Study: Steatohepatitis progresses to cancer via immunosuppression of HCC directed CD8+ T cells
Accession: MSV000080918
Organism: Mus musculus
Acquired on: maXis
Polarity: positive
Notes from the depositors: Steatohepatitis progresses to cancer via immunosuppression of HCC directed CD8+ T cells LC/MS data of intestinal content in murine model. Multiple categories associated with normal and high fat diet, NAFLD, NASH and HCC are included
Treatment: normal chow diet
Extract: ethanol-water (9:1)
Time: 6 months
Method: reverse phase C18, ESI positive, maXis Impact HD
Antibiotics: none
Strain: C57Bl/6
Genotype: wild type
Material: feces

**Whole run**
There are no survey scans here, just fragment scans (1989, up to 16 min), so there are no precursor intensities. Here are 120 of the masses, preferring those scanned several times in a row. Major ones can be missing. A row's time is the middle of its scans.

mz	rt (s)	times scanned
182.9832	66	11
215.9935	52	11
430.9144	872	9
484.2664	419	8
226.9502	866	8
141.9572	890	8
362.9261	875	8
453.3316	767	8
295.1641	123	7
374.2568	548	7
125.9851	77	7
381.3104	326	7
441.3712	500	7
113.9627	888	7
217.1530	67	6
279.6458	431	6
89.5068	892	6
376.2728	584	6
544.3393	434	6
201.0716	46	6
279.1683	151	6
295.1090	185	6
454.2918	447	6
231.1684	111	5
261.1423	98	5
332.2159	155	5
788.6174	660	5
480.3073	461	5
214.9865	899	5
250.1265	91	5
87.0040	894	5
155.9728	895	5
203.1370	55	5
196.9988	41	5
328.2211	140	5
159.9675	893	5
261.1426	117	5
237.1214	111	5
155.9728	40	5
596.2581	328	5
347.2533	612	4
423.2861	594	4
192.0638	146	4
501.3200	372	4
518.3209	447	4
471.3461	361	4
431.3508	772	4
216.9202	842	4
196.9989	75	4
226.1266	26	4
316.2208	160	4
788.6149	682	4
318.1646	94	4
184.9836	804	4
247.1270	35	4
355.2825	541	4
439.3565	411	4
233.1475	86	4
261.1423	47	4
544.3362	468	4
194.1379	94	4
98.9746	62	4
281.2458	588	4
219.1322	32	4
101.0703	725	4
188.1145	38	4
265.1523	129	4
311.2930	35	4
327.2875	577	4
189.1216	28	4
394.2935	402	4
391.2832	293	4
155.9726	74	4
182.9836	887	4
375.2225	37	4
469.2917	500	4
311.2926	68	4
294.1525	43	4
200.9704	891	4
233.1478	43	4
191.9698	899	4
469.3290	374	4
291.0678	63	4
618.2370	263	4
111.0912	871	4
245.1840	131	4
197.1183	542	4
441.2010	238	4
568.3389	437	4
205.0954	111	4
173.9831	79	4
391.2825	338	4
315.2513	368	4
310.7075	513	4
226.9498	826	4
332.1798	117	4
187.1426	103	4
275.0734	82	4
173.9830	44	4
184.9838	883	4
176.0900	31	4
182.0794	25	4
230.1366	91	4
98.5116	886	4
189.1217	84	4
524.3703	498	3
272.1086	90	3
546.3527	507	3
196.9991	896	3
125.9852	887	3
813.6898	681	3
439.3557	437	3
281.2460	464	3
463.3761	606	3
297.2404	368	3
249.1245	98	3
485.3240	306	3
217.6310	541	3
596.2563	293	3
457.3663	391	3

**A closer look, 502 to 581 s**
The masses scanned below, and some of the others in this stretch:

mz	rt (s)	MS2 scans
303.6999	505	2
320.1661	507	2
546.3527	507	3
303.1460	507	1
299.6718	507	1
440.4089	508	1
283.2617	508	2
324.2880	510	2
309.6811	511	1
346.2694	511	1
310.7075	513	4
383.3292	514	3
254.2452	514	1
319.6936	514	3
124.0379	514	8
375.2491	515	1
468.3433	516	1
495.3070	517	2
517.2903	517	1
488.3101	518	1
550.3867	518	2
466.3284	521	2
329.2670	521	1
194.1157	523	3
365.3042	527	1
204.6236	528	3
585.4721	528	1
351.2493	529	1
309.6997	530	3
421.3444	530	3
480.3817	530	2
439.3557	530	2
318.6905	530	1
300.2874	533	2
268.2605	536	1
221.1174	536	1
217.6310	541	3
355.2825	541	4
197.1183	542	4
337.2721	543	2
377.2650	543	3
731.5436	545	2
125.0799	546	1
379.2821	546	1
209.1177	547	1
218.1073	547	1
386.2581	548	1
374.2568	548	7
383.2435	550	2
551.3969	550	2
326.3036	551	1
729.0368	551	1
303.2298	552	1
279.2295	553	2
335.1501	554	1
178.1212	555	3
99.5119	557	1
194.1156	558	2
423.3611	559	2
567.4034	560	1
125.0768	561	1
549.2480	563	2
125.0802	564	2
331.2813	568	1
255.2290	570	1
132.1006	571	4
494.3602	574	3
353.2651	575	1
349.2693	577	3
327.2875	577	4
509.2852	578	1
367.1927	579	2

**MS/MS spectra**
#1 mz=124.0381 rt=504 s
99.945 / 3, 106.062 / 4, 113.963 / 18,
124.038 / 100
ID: Ion formula probably C6H6NO2+.

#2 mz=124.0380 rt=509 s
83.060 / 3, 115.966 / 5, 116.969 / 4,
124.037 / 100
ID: Composition C6H6NO2+; not identified further. A better scan would help confirm this.

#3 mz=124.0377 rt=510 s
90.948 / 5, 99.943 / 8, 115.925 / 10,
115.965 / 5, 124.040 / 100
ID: Ion formula probably C6H6NO2+. A better scan would help confirm this.

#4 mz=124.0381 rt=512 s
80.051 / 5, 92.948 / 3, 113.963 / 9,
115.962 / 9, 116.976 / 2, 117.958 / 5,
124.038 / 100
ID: Ion formula probably C6H6NO2+. A better scan would help confirm this.

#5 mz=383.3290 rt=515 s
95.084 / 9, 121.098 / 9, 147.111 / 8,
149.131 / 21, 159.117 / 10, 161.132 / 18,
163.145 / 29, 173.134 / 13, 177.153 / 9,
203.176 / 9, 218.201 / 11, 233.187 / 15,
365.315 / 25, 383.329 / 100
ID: Composition C27H43O+; not identified further.
Peaks:
- m/z 95.084 C7H11+
- m/z 149.131 C11H17+
- m/z 161.132 C12H17+
- m/z 163.145 C12H19+
- m/z 203.176 C15H23+
- m/z 233.187 C16H25O+
- m/z 365.315 C27H41+ (loss of H2O)
- m/z 383.329 C27H43O+ (precursor)

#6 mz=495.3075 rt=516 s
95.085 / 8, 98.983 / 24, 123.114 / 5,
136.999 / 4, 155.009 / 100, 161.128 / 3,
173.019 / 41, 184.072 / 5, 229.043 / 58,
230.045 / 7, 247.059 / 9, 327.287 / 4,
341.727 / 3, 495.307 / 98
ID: Probably LPG O-18:2, C24H47O8P, as [M+H]+.
Peaks:
- m/z 95.085 C7H11+
- m/z 98.983 H4O4P+
- m/z 155.009 C3H8O5P+
- m/z 173.019 C3H10O6P+
- m/z 229.043 C6H14O7P+
- m/z 327.287 C20H39O3+
- m/z 495.307 C24H48O8P+ (precursor)

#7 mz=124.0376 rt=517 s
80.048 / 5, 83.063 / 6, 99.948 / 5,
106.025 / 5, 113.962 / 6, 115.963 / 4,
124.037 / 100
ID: Composition C6H6NO2+; not identified further. A better scan would help confirm this.

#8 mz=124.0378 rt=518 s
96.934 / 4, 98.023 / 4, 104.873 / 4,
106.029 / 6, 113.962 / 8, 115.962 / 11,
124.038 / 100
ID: Composition C6H6NO2+; not identified further. A better scan would help confirm this.

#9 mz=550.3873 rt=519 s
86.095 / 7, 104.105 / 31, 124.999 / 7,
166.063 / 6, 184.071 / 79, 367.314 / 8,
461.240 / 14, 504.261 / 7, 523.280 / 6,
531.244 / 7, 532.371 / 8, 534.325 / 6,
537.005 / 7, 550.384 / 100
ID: Probably LPC 20:1, C28H56NO7P, as [M+H]+.
Peaks:
- m/z 86.095 C5H12N+
- m/z 104.105 C5H14NO+
- m/z 124.999 C2H6O4P+
- m/z 166.063 C12H8N+
- m/z 184.071 C5H15NO4P+
- m/z 532.371 C28H55NO6P+ (loss of H2O)
- m/z 550.384 C28H57NO7P+ (precursor)

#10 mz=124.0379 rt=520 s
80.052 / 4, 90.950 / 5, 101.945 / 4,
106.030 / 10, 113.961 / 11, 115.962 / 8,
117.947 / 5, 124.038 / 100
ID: Composition C6H6NO2+; not identified further. A better scan would help confirm this.

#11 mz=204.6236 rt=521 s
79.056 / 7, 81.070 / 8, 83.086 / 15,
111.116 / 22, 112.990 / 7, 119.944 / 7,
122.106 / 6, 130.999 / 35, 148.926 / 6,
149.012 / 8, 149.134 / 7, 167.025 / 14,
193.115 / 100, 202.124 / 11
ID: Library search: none. No formula scored well.

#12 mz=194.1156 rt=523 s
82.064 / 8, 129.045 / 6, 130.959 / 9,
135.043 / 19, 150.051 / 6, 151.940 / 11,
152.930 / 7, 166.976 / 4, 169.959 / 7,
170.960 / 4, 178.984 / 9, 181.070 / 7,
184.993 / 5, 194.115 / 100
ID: Composition C11H16NO2+; not identified further. A better scan would help confirm this.

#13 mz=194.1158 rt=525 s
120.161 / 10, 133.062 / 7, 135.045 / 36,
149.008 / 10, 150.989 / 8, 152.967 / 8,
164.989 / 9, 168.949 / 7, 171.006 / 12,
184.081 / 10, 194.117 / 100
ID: Ion formula probably C11H16NO2+. A better scan would help confirm this.

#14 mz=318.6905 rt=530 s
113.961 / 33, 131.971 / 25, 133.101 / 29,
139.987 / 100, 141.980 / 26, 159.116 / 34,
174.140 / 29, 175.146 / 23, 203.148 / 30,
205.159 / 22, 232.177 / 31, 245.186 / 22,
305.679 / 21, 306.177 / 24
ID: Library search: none. No formula scored well.

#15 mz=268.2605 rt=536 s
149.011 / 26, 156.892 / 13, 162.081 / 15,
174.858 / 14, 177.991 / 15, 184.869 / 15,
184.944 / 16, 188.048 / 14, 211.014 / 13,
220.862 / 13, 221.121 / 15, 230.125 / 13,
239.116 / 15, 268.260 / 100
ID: Ion formula probably C17H34NO+. A better scan would help confirm this. Much of the strong signal is not assigned to this ion.

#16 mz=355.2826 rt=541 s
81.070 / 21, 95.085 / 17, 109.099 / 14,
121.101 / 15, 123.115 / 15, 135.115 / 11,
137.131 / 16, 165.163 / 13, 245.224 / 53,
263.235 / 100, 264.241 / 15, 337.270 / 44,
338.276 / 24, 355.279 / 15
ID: [M+H]+ of MG 18:2, C21H38O4; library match, given at the level the spectrum supports. The chain is known only by its carbons and double bonds.
Peaks:
- m/z 81.070 C6H9+
- m/z 95.085 C7H11+
- m/z 109.099 C8H13+
- m/z 121.101 C9H13+
- m/z 123.115 C9H15+
- m/z 135.115 C10H15+
- m/z 137.131 C10H17+
- m/z 165.163 C12H21+
- m/z 245.224 C18H29+
- m/z 263.235 C18H31O+ (loss of C3H8O3)
- m/z 337.270 C21H37O3+ (loss of H2O)
- m/z 355.279 C21H39O4+ (precursor)

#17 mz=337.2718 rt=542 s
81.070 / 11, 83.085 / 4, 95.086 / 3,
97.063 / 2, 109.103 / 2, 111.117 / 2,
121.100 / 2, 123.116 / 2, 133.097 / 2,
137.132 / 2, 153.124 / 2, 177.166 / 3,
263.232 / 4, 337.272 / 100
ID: Elutes with scan 16, and the two masses fit one molecule, C21H38O4, as [M+H]+ there and [M+H-H2O]+ here. The ion is then C21H37O3+.
Peaks:
- m/z 81.070 C6H9+
- m/z 83.085 C6H11+
- m/z 95.086 C7H11+
- m/z 97.063 C6H9O+
- m/z 111.117 C8H15+
- m/z 121.100 C9H13+
- m/z 123.116 C9H15+
- m/z 137.132 C10H17+
- m/z 337.272 C21H37O3+ (precursor)

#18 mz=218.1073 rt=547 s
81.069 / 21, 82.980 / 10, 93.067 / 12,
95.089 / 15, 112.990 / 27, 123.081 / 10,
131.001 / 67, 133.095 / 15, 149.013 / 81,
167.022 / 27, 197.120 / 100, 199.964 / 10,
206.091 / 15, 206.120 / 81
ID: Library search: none. No formula scored well. Fragments with one fitting formula: 133.095 C5H13N2O2+.

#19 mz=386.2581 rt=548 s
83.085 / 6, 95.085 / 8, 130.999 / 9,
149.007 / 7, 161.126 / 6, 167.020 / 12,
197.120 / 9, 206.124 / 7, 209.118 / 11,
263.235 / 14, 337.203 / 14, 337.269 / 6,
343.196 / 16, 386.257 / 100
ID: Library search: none. No formula scored well. Fragments with one fitting formula: 95.085 C7H11+, 83.085 C6H11+.

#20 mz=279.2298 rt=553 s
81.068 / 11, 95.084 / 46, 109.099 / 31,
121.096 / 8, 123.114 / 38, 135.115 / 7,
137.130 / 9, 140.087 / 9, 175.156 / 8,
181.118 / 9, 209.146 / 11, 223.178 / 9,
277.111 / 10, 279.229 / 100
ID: Composition C18H31O2+; not identified further.

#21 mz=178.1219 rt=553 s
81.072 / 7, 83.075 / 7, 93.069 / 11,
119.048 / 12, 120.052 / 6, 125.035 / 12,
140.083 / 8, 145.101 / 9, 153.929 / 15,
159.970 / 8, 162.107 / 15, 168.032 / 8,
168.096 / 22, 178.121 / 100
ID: Composition C11H16NO+; not identified further. A better scan would help confirm this.

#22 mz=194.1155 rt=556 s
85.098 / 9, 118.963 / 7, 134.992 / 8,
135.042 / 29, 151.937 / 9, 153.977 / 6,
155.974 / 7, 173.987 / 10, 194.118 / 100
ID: Composition C11H16NO2+; not identified further. A better scan would help confirm this.

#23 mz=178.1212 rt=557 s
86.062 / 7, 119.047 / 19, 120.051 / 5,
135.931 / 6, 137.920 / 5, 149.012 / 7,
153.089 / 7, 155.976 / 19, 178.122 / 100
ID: Composition C11H16NO+; not identified further. A better scan would help confirm this.

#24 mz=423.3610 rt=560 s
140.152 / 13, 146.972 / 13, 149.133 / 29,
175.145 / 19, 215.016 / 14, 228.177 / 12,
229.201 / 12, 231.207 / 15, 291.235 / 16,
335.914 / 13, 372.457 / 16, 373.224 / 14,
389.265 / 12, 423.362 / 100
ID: Ion formula probably C30H47O+. A better scan would help confirm this. Much of the strong signal is not assigned to this ion.

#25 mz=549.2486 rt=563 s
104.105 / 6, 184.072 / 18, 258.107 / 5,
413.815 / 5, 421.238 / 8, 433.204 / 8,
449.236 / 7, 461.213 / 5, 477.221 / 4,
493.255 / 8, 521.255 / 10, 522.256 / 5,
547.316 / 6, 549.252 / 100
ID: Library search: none. No formula scored well. Mass differences fit CO to 521.255. Fragments with one fitting formula: 104.105 C5H14NO+.

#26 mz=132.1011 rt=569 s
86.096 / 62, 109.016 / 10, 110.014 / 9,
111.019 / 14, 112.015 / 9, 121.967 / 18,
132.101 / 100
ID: Ion C6H14NO2+, likely [M+H]+ of C6H13NO2; structure open. Likely class: Carboxylic acids and derivatives. A better scan would help confirm this.
Candidates for C6H13NO2 [M+H]+, with the chance of each:
- Leucine, CC(C)CC(N)C(=O)O (0.16)
- Isoleucine, CCC(C)C(N)C(=O)O (0.03)
- not listed (0.81)
Peaks:
- m/z 86.096 C5H12N+ (loss of CH2O2)
- m/z 132.101 C6H14NO2+ (precursor)

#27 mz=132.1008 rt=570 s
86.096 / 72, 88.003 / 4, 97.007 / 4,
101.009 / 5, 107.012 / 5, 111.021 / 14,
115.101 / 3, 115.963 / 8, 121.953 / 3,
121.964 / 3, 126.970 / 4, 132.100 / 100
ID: Ion C6H14NO2+, likely [M+H]+ of C6H13NO2; structure open. A better scan would help confirm this.
Candidates for C6H13NO2 [M+H]+, with the chance of each:
- Leucine, CC(C)CC(N)C(=O)O (0.16)
- Isoleucine, CCC(C)C(N)C(=O)O (0.03)
- not listed (0.81)
Peaks:
- m/z 86.096 C5H12N+ (loss of CH2O2)
- m/z 132.100 C6H14NO2+ (precursor)

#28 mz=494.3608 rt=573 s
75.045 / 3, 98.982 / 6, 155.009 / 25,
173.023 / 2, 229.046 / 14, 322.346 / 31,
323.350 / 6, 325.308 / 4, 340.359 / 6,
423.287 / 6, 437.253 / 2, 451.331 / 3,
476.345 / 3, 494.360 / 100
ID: A weak lead: LPE O-20:1, C25H52NO6P, [M+H]+.
Peaks:
- m/z 75.045 C3H7O2+
- m/z 98.982 H4O4P+
- m/z 155.009 C3H8O5P+
- m/z 322.346 C22H44N+
- m/z 325.308 C21H41O2+
- m/z 476.345 C25H51NO5P+ (loss of H2O)
- m/z 494.360 C25H53NO6P+ (precursor)

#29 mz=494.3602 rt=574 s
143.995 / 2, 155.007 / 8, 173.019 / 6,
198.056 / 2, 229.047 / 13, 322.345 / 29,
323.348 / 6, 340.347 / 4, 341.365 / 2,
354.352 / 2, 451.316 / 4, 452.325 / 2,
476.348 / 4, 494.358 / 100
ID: Ion formula probably C25H53NO6P+.
Peaks:
- m/z 173.019 C3H10O6P+
- m/z 322.345 C22H44N+
- m/z 451.316 C23H48O6P+ (loss of C2H5N)
- m/z 476.348 C25H51NO5P+ (loss of H2O)
- m/z 494.358 C25H53NO6P+ (precursor)

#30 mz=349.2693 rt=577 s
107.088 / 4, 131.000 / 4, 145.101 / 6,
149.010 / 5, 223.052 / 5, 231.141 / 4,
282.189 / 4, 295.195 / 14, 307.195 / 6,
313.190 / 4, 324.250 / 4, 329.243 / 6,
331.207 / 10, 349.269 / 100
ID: Composition C20H38NaO3+; not identified further. Another ion of the same compound would help confirm this.

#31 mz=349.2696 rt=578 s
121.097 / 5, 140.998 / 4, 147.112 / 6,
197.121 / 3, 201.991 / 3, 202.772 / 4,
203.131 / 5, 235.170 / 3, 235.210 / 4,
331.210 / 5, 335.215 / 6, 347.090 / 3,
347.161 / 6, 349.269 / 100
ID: Ion formula probably C20H38NaO3+. Another ion of the same compound would help confirm this.

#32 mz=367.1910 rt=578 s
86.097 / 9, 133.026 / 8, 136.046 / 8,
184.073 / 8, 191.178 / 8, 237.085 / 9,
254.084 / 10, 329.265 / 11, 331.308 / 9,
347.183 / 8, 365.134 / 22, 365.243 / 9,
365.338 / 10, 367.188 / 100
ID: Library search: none. No formula scored well. Mass differences fit HF to 347.183. Fragments with one fitting formula: 86.097 C5H12N+.

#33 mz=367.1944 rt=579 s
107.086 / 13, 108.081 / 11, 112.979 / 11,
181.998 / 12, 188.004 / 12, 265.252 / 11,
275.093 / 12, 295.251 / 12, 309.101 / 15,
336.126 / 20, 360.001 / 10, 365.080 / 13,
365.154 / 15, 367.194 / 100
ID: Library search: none. No formula scored well. Fragments with one fitting formula: 108.081 C7H10N+, 107.086 C8H11+.

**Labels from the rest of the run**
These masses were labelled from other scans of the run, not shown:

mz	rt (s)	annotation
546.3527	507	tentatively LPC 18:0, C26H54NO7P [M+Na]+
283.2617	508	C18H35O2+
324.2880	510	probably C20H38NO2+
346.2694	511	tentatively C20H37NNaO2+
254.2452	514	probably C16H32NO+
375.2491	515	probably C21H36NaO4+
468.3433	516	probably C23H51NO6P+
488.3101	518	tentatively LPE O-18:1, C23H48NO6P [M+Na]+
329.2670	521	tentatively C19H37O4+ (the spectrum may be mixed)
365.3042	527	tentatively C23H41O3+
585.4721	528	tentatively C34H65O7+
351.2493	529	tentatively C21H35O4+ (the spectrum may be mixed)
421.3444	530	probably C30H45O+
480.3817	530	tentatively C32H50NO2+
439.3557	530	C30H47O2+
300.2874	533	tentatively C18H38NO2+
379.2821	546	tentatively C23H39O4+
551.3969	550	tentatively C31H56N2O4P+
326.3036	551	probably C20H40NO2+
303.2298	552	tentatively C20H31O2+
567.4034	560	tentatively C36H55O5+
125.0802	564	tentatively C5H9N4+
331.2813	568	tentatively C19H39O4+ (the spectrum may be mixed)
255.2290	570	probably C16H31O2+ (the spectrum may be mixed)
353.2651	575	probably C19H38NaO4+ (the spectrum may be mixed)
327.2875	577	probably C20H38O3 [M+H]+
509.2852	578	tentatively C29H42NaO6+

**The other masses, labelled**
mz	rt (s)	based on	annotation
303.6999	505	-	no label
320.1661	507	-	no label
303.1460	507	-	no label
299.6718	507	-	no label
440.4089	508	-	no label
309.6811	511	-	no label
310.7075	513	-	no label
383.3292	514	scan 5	C27H43O+
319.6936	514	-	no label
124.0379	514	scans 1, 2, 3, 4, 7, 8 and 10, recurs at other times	tentatively C6H6NO2+ (perhaps background, or a peak's tail)
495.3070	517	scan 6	likely LPG O-18:2, C24H47O8P [M+H]+
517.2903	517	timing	probably [M+Na]+ of the molecule that gives 495.3070 (likely LPG O-18:2)
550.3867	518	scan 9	likely LPC 20:1, C28H56NO7P [M+H]+
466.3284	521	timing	probably [M+H]+ of the molecule that gives 488.3101 (tentatively LPE O-18:1)
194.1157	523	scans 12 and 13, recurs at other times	probably C11H16NO2+ (perhaps background, or a peak's tail)
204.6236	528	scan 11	no label
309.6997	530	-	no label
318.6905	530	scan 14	no label
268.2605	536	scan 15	tentatively C17H34NO+ (the spectrum may be mixed)
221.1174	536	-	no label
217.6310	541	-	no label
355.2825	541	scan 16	putatively MG 18:2, C21H38O4 [M+H]+
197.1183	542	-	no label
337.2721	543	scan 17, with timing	probably [M+H-H2O]+ of the molecule that gives 355.2825 (putatively MG 18:2)
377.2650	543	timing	probably [M+Na]+ of the molecule that gives 355.2825 (putatively MG 18:2)
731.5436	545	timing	probably [2M+Na]+ of the molecule that gives 355.2825 (putatively MG 18:2)
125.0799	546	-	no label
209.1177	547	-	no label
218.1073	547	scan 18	no label
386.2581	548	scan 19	no label
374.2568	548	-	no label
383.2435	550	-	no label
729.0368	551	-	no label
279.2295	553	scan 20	probably C18H31O2+
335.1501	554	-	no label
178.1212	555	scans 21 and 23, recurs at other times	probably C11H16NO+ (perhaps background, or a peak's tail)
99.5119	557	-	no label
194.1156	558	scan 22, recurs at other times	probably C11H16NO2+ (perhaps background, or a peak's tail)
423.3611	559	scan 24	tentatively C30H47O+ (the spectrum may be mixed)
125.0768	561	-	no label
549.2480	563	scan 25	no label
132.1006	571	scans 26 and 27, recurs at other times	probably C6H13NO2 [M+H]+ (perhaps background, or a peak's tail)
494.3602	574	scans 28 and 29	tentatively LPE O-20:1, C25H52NO6P [M+H]+
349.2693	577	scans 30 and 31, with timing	probably [M+Na]+ of the molecule that gives 327.2875 (C20H38O3)
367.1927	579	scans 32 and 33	no label

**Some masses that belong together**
- At 517 s, 2 masses probably come from one molecule, likely LPG O-18:2 (C24H47O8P): 495.3070 [M+H]+ and 517.2903 [M+Na]+.
- At 518 s, 2 masses probably come from one molecule, tentatively LPE O-18:1 (C23H48NO6P): 488.3101 [M+Na]+ and 466.3284 [M+H]+.
- At 541 s, 4 masses probably come from one molecule, putatively MG 18:2 (C21H38O4): 355.2825 [M+H]+, 377.2650 [M+Na]+, 337.2721 [M+H-H2O]+ and 731.5436 [2M+Na]+.
- At 577 s, 2 masses probably come from one molecule, C20H38O3: 327.2875 [M+H]+ and 349.2693 [M+Na]+.